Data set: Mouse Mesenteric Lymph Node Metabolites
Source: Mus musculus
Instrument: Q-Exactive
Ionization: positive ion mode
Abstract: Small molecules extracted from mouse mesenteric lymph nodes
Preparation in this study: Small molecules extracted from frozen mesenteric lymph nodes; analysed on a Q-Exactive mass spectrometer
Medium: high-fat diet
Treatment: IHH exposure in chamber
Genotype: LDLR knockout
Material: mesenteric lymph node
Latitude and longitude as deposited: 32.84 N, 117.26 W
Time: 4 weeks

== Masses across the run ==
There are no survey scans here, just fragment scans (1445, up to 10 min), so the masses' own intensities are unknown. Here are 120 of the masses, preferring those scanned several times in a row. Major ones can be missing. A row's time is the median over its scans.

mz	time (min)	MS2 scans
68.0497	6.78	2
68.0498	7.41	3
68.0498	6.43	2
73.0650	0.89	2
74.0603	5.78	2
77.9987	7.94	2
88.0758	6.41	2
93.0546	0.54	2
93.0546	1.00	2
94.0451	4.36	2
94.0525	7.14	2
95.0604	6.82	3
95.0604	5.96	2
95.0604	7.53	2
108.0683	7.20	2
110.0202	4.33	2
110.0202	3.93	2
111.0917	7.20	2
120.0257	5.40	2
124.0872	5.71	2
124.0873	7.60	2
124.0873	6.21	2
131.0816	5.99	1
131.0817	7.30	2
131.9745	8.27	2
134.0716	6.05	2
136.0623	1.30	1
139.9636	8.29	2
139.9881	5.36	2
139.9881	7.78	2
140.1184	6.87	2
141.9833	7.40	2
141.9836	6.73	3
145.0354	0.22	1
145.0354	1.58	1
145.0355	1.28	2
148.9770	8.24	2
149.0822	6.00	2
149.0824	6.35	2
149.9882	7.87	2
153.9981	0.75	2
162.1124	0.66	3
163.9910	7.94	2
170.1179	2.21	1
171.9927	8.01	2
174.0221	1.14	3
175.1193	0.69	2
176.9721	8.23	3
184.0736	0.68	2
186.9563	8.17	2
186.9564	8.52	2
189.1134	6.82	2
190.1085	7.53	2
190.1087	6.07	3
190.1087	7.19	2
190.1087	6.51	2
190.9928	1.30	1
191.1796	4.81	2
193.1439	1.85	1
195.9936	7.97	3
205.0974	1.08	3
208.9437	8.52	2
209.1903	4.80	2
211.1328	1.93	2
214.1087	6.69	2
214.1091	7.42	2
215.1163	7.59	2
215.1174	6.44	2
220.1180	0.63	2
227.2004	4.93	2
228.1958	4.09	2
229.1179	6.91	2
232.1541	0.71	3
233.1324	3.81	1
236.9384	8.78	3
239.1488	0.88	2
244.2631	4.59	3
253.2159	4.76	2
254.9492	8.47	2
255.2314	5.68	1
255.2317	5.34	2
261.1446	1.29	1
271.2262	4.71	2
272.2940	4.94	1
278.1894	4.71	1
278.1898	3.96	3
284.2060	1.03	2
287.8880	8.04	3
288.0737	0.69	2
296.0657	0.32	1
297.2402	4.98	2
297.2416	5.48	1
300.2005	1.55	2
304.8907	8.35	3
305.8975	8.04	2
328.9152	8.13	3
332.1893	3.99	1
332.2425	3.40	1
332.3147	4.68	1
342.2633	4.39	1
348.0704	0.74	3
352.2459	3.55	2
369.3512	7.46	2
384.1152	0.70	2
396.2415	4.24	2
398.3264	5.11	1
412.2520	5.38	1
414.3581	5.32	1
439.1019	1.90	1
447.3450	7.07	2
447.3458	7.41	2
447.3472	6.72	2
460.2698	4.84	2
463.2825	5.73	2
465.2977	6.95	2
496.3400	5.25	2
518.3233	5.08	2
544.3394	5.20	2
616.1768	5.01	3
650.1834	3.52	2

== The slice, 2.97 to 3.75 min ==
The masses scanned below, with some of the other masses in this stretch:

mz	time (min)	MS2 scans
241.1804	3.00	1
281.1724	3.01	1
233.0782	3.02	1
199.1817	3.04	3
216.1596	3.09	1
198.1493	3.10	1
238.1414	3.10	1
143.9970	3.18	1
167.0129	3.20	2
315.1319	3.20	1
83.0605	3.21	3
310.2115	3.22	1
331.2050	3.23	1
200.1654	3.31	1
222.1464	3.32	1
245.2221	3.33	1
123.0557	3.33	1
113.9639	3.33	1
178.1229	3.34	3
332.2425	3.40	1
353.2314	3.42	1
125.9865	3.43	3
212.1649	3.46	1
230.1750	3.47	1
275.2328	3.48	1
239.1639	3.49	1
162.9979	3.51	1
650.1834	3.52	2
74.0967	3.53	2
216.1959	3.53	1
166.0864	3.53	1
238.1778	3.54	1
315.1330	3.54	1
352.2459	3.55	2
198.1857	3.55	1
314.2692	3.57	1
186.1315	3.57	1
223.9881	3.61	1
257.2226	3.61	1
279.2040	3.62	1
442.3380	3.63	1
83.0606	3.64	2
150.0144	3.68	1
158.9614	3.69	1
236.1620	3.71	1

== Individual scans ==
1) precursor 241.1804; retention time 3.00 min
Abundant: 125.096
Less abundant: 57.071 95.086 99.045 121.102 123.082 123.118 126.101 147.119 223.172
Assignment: Likely formula C14H24O3 ([M+H]+, ion C14H25O3+).
Fragment ions:
  125.096: C8H13O+
  121.102: C9H13+
  99.045: C5H7O2+
  95.086: C7H11+
  57.071: C4H9+

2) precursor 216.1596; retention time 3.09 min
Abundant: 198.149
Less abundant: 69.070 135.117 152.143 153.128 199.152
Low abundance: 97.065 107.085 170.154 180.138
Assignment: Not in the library, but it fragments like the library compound (CCCC(C)CC(CN)CC(=O)O) offset by +27.9949 = +CO. That gives C11H21NO3 ([M+H]+). Treat the relationship as a lead only.
Fragment ions:
  198.149: C11H20NO2+ (loss of H2O)
  180.138: C11H18NO+ (loss of 2 H2O)
  170.154: C10H20NO+ (loss of CH2O2)
  153.128: C10H17O+ (loss of CH5NO2)
  152.143: C10H18N+ (loss of CH2O2 + H2O)
  135.117: C10H15+
  107.085: C8H11+
  97.065: C6H9O+
  69.070: C5H9+

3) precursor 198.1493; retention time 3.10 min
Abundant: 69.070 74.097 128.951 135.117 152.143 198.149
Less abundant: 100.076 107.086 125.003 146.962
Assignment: Elutes with scan 2, and together they fit one molecule, C11H21NO3, as [M+H]+ there and [M+H-H2O]+ here. So this ion is probably C11H20NO2+.
Fragment ions:
  198.149: precursor
  152.143: C10H18N+ (loss of CH2O2)
  135.117: C10H15+ (loss of CH5NO2)
  107.086: C8H11+ (loss of C3H9NO2)
  100.076: C5H10NO+ (loss of C6H10O)
  74.097: C4H12N+
  69.070: C5H9+

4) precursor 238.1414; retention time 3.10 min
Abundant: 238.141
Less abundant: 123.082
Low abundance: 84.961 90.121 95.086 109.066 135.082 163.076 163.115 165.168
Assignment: Appears at about the same time as scan 2, and together they fit one molecule, C11H21NO3, as [M+H]+ there and [M+Na]+ here. So this ion is probably C11H21NNaO3+.

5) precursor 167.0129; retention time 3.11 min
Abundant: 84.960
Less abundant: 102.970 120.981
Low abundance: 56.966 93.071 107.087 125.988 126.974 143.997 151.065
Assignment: Reads as inorganic or metal-containing ion.

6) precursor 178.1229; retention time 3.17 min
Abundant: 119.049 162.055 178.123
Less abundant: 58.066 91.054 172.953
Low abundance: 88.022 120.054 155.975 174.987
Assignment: Likely formula C11H15NO ([M+H]+, ion C11H16NO+).

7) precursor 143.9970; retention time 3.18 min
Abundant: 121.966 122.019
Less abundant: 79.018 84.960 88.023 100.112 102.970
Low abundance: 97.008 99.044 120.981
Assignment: Reads as inorganic or metal-containing ion. This scan alone may not settle the call.

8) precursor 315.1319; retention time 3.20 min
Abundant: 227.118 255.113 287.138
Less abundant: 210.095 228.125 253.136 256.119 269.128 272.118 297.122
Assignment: Likely formula C17H18N2O4 ([M+H]+, ion C17H19N2O4+).
Structure candidates for C17H18N2O4 [M+H]+, most likely first:
  C=CC1=C(C)C(=O)NC1=Cc1[nH]c(C=O)c(CCC(=O)O)c1C 0.27
  C=CC1=C(C)C(=Cc2[nH]c(C=O)c(CCC(=O)O)c2C)NC1=O 0.06
  not listed 0.67
Fragment ions:
  297.122: C17H17N2O3+ (loss of H2O)
  287.138: C16H19N2O3+ (loss of CO)
  269.128: C16H17N2O2+ (loss of CH2O2)
  255.113: C15H15N2O2+ (loss of C2H4O2)
  227.118: C14H15N2O+ (loss of C3H4O3)

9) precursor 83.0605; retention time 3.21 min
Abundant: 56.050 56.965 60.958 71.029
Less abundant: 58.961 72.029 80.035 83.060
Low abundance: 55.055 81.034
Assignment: Best ion formula, uncertain: C4H7N2+. The call may need more than this one scan. Some main peaks are unassigned, so the spectrum may be mixed.

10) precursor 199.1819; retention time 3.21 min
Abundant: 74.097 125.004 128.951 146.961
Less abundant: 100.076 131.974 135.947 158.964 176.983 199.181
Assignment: Likely formula C11H22N2O ([M+H]+, ion C11H23N2O+). Some main peaks are unassigned, so the spectrum may be mixed.

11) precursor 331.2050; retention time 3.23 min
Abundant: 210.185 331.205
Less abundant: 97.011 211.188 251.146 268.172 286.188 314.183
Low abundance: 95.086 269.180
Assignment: Composition C16H31N2O3S+; not identified further.
Fragment ions:
  331.205: precursor
  268.172: C15H26NOS+ (loss of CH5NO2)
  251.146: C15H23OS+
  210.185: C13H24NO+
  97.011: C5H5S+
  95.086: C7H11+

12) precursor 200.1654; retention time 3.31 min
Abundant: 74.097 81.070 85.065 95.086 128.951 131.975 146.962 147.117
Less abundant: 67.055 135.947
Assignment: Composition C11H22NO2+; not identified further.
Structure candidates for C11H21NO2 [M+H]+, most likely first:
  10-oxoundecanamide, CC(=O)CCCCCCCCC(N)=O 0.15
  11-oxoundecanamide, NC(=O)CCCCCCCCCC=O 0.08
  not listed 0.77
Fragment ions:
  147.117: C11H15+ (loss of 2 H2O + NH3)
  95.086: C7H11+
  85.065: C5H9O+
  81.070: C6H9+
  74.097: C4H12N+
  67.055: C5H7+

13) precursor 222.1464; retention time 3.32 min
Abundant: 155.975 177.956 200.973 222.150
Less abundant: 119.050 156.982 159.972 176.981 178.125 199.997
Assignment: Unknown.

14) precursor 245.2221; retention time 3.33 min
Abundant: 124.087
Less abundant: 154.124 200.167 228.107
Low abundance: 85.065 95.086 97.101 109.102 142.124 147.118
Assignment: Tentative formulas, best first: C13H29N2O2+, score 0.28. Low-mass fragments fit 97.101 C7H13+, 85.065 C5H9O+.

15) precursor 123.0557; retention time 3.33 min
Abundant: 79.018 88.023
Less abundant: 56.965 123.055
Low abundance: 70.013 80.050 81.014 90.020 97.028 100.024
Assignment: Likely formula C6H6N2O ([M+H]+, ion C6H7N2O+).

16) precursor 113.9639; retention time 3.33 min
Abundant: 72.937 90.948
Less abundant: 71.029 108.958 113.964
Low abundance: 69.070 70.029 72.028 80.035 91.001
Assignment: Reads as iron adduct ion (FeC2H4NO+).

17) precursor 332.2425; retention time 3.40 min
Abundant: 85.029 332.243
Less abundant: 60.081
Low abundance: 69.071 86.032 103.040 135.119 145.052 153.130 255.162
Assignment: Lipid: CAR 10:0;O (C17H33NO5, [M+H]+).
Fragment ions:
  332.243: precursor
  85.029: C4H5O2+
  60.081: C3H10N+

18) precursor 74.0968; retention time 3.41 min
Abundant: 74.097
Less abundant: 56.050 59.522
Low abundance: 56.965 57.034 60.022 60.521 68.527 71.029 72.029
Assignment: Best ion formula, uncertain: C4H12N+.

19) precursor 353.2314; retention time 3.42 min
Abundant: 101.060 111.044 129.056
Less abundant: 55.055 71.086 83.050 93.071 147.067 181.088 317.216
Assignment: Tentatively PGI2, CCCCCC(O)C=CC1C(O)CC2OC(=CCCCC(=O)O)CC21 or a related isomer (C20H32O5, [M+H]+).
Fragment ions:
  111.044: C6H7O2+
  101.060: C5H9O2+
  93.071: C7H9+
  83.050: C5H7O+
  71.086: C5H11+
  55.055: C4H7+

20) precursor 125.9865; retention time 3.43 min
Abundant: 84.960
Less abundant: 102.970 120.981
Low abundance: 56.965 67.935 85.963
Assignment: Reads as calcium adduct ion (CaC3H4NO2+).

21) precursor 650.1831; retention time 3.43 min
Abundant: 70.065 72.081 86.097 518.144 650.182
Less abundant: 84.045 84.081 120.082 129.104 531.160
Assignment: Losses from the precursor: C5H8O4 to 518.144. Low-mass fragments fit 86.097 C5H12N+, 84.081 C5H10N+, 84.045 C4H6NO+, 72.081 C4H10N+, 70.065 C4H8N+. Often a marker: 86.097 (leucine or isoleucine immonium), 84.081 (lysine or pipecolate immonium), 84.045 (glutamate or glutamine fragment); isomers are possible.

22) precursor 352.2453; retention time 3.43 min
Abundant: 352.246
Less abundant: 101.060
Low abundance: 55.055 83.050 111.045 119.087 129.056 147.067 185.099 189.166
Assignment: Low-mass fragments fit 111.045 C6H7O2+, 83.050 C5H7O+, 55.055 C4H7+.

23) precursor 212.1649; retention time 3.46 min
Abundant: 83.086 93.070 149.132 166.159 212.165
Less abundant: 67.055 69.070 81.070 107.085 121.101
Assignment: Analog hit: Dodecanedioic acid | O=C(O)CCCCCCCCCCC(=O)O | [M+H-H2O]+ | delta -0.9840 | +HN -O. That gives C12H22NO2+. Most simply O replaced by NH (such as acid to amide), position undetermined. The formula is firmer than the structure.
Fragment ions:
  212.165: precursor
  166.159: C11H20N+ (loss of CH2O2)
  149.132: C11H17+ (loss of CH5NO2)
  121.101: C9H13+ (loss of C3H9NO2)
  107.085: C8H11+
  93.070: C7H9+
  83.086: C6H11+
  81.070: C6H9+
  69.070: C5H9+
  67.055: C5H7+

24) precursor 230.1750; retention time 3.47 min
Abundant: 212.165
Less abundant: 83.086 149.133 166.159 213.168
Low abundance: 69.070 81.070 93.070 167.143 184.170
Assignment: Likely formula C12H23NO3 ([M+H]+, ion C12H24NO3+).
Structure candidates for C12H23NO3 [M+H]+, most likely first:
  12-amino-12-oxododecanoic acid, NC(=O)CCCCCCCCCCC(=O)O (in silico) 0.21
  not listed 0.79
Fragment ions:
  212.165: C12H22NO2+ (loss of H2O)
  184.170: C11H22NO+ (loss of CH2O2)
  167.143: C11H19O+ (loss of CH5NO2)
  166.159: C11H20N+ (loss of CH2O2 + H2O)
  149.133: C11H17+
  93.070: C7H9+
  83.086: C6H11+
  81.070: C6H9+
  69.070: C5H9+

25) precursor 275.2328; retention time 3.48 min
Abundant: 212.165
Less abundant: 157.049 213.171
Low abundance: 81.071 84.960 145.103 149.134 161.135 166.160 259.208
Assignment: No annotation.

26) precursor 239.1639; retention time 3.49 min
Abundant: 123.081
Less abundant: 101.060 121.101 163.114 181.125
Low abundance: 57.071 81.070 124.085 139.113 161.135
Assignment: Likely formula C14H22O3 ([M+H]+, ion C14H23O3+).
Fragment ions:
  123.081: C8H11O+
  121.101: C9H13+
  101.060: C5H9O2+

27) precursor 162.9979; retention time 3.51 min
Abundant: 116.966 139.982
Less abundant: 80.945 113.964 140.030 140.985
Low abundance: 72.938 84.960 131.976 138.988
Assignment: Reads as inorganic or metal-containing ion.

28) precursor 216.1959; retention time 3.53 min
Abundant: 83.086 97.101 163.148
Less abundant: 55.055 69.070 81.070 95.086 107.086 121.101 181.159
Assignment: Composition C12H26NO2+; not identified further.
Fragment ions:
  181.159: C12H21O+ (loss of H2O + NH3)
  163.148: C12H19+ (loss of 2 H2O + NH3)
  121.101: C9H13+
  107.086: C8H11+
  97.101: C7H13+
  95.086: C7H11+
  83.086: C6H11+
  81.070: C6H9+
  69.070: C5H9+
  55.055: C4H7+

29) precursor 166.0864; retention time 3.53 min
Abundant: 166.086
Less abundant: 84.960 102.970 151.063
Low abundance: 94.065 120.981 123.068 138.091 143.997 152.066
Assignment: Likely formula C9H11NO2 ([M+H]+, ion C9H12NO2+).

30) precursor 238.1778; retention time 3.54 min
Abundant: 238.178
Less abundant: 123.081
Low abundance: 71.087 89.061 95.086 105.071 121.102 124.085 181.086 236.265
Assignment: Composition C12H25NNaO2+; not identified further. Another ion of the same compound would help confirm this.
Fragment ions:
  238.178: precursor
  123.081: C8H11O+
  121.102: C9H13+
  105.071: C8H9+
  95.086: C7H11+
  71.087: C5H11+

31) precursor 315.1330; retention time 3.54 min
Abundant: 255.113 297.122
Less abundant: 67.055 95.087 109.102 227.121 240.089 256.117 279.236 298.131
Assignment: Likely formula C17H18N2O4 ([M+H]+, ion C17H19N2O4+).
Fragment ions:
  298.131: C17H18N2O3+•
  297.122: C17H17N2O3+ (loss of H2O)
  255.113: C15H15N2O2+ (loss of C2H4O2)
  240.089: C14H12N2O2+•
  95.087: C7H11+
  67.055: C5H7+

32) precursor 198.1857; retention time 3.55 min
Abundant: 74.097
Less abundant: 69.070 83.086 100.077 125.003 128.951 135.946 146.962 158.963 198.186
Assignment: Likely formula C12H23NO ([M+H]+, ion C12H24NO+). Some main peaks are unassigned, so the spectrum may be mixed.

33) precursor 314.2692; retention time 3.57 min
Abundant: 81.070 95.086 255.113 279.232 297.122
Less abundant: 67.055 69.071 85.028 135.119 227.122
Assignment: Composition C18H36NO3+; not identified further. This scan alone may not settle the call.

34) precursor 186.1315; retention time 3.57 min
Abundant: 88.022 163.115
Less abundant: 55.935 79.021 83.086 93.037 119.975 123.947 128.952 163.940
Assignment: Best ion formula, uncertain: C10H20NS+. Some main peaks are unassigned, so the spectrum may be mixed.

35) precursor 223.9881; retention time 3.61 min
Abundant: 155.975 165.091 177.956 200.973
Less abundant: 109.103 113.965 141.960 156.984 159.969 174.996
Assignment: Reads as inorganic or metal-containing ion.

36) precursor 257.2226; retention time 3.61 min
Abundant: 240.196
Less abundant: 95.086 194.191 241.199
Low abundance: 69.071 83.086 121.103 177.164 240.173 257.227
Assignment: Likely formula C14H28N2O2 ([M+H]+, ion C14H29N2O2+).
Structure candidates, most likely first:
  tetradecanediamide, NC(=O)CCCCCCCCCCCCC(N)=O as [M+H]+ 0.44
  13-cyanotridecanoic acid, N#CCCCCCCCCCCCCC(=O)O as [M+NH4]+ 0.07
  not listed 0.49
Fragment ions:
  240.196: C14H26NO2+ (loss of NH3)
  194.191: C13H24N+ (loss of CH5NO2)
  177.164: C13H21+
  95.086: C7H11+
  83.086: C6H11+
  69.071: C5H9+

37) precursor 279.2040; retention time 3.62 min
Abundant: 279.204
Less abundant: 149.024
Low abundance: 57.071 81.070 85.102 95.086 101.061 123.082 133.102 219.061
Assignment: Elutes with scan 36, and together they fit one molecule, C14H28N2O2, as [M+H]+ there and [M+Na]+ here. That would make the ion C14H28N2NaO2+.

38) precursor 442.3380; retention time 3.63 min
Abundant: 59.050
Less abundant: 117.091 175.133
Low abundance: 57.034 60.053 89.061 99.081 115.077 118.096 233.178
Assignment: [M+NH4]+ of C21H44O8, probably PPG (7), CC(O)COC(C)COC(C)COC(C)COC(C)COC(C)COC(C)CO. Likely class: Organooxygen compounds.
Structure candidates for C21H44O8 [M+NH4]+, most likely first:
  PPG (7), CC(O)COC(C)COC(C)COC(C)COC(C)COC(C)COC(C)CO 0.86
  CC(O)COCC(C)OCC(C)OCC(C)OCC(C)OCC(C)OCC(C)O 0.03
  not listed 0.11
Fragment ions:
  175.133: C9H19O3+
  117.091: C6H13O2+
  59.050: C3H7O+
  57.034: C3H5O+

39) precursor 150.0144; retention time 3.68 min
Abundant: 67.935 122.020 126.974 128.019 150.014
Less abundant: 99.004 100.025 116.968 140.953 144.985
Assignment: Losses from the precursor: CO to 122.020.

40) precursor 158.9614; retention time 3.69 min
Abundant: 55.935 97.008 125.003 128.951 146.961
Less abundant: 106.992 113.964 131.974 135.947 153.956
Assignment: Reads as salt cluster ion.

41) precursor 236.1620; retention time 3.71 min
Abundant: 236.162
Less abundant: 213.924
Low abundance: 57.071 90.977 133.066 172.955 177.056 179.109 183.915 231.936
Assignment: Reads as inorganic or metal-containing ion. This scan alone may not settle the call.

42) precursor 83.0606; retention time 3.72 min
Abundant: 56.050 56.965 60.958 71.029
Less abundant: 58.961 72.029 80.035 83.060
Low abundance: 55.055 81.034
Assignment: Best ion formula, uncertain: C4H7N2+. The call may need more than this one scan. Some main peaks are unassigned, so the spectrum may be mixed.

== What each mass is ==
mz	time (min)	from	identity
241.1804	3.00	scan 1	probably C14H24O3 [M+H]+
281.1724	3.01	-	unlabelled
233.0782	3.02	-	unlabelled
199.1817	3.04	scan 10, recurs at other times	probably C11H22N2O [M+H]+ (the spectrum may be mixed) (perhaps background, or a peak's tail)
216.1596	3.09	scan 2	probably C11H21NO3 [M+H]+
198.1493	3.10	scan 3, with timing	probably [M+H-H2O]+ of the molecule that gives 216.1596 (C11H21NO3)
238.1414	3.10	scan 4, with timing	probably [M+Na]+ of the molecule that gives 216.1596 (C11H21NO3)
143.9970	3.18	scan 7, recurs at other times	probably an inorganic or metal-containing ion (perhaps background, or a peak's tail)
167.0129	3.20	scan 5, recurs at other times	probably an inorganic or metal-containing ion (perhaps background, or a peak's tail)
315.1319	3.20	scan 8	probably C17H18N2O4 [M+H]+
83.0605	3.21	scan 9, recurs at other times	tentatively C4H7N2+ (the spectrum may be mixed) (perhaps background, or a peak's tail)
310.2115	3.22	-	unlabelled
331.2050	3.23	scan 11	C16H31N2O3S+
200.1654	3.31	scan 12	C11H22NO2+
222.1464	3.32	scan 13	unlabelled
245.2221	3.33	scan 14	unlabelled
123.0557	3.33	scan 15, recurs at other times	probably C6H6N2O [M+H]+ (perhaps background, or a peak's tail)
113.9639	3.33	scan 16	probably an iron adduct ion
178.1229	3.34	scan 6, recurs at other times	probably C11H15NO [M+H]+ (perhaps background, or a peak's tail)
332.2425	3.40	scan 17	CAR 10:0;O, C17H33NO5 [M+H]+
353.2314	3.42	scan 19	tentatively PGI2 or an isomer, C20H32O5 [M+H]+
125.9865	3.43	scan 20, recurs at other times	probably a calcium adduct ion (perhaps background, or a peak's tail)
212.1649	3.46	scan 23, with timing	probably [M+H-H2O]+ of the molecule that gives 230.1750 (C12H23NO3)
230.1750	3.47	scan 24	probably C12H23NO3 [M+H]+
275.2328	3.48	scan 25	unlabelled
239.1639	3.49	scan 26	probably C14H22O3 [M+H]+
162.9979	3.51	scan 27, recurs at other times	probably an inorganic or metal-containing ion (perhaps background, or a peak's tail)
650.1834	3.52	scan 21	unlabelled
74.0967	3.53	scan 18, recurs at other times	tentatively C4H12N+ (perhaps background, or a peak's tail)
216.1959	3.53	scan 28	C12H26NO2+
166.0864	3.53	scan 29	probably C9H11NO2 [M+H]+
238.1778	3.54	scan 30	probably C12H25NNaO2+
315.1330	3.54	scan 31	probably C17H18N2O4 [M+H]+
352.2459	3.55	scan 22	unlabelled
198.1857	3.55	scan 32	probably C12H23NO [M+H]+ (the spectrum may be mixed)
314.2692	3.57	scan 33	probably C18H36NO3+
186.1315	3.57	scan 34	tentatively C10H20NS+ (the spectrum may be mixed)
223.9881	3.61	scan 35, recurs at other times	probably an inorganic or metal-containing ion (perhaps background, or a peak's tail)
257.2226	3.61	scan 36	probably C14H28N2O2 [M+H]+
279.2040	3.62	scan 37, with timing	probably [M+Na]+ of the molecule that gives 257.2226 (C14H28N2O2)
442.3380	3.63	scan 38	likely PPG (7), C21H44O8 [M+NH4]+, usually a lab contaminant
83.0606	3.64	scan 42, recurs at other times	tentatively C4H7N2+ (the spectrum may be mixed) (perhaps background, or a peak's tail)
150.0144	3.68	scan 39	unlabelled
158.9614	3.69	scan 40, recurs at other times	probably a salt cluster ion (perhaps background, or a peak's tail)
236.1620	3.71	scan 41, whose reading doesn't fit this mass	unlabelled

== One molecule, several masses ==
- At 3.09 min, 3 masses probably come from one molecule, C11H21NO3: 216.1596 [M+H]+, 238.1414 [M+Na]+ and 198.1493 [M+H-H2O]+.
- At 3.47 min, 2 masses probably come from one molecule, C12H23NO3: 230.1750 [M+H]+ and 212.1649 [M+H-H2O]+.
- At 3.61 min, 2 masses probably come from one molecule, C14H28N2O2: 257.2226 [M+H]+ and 279.2040 [M+Na]+.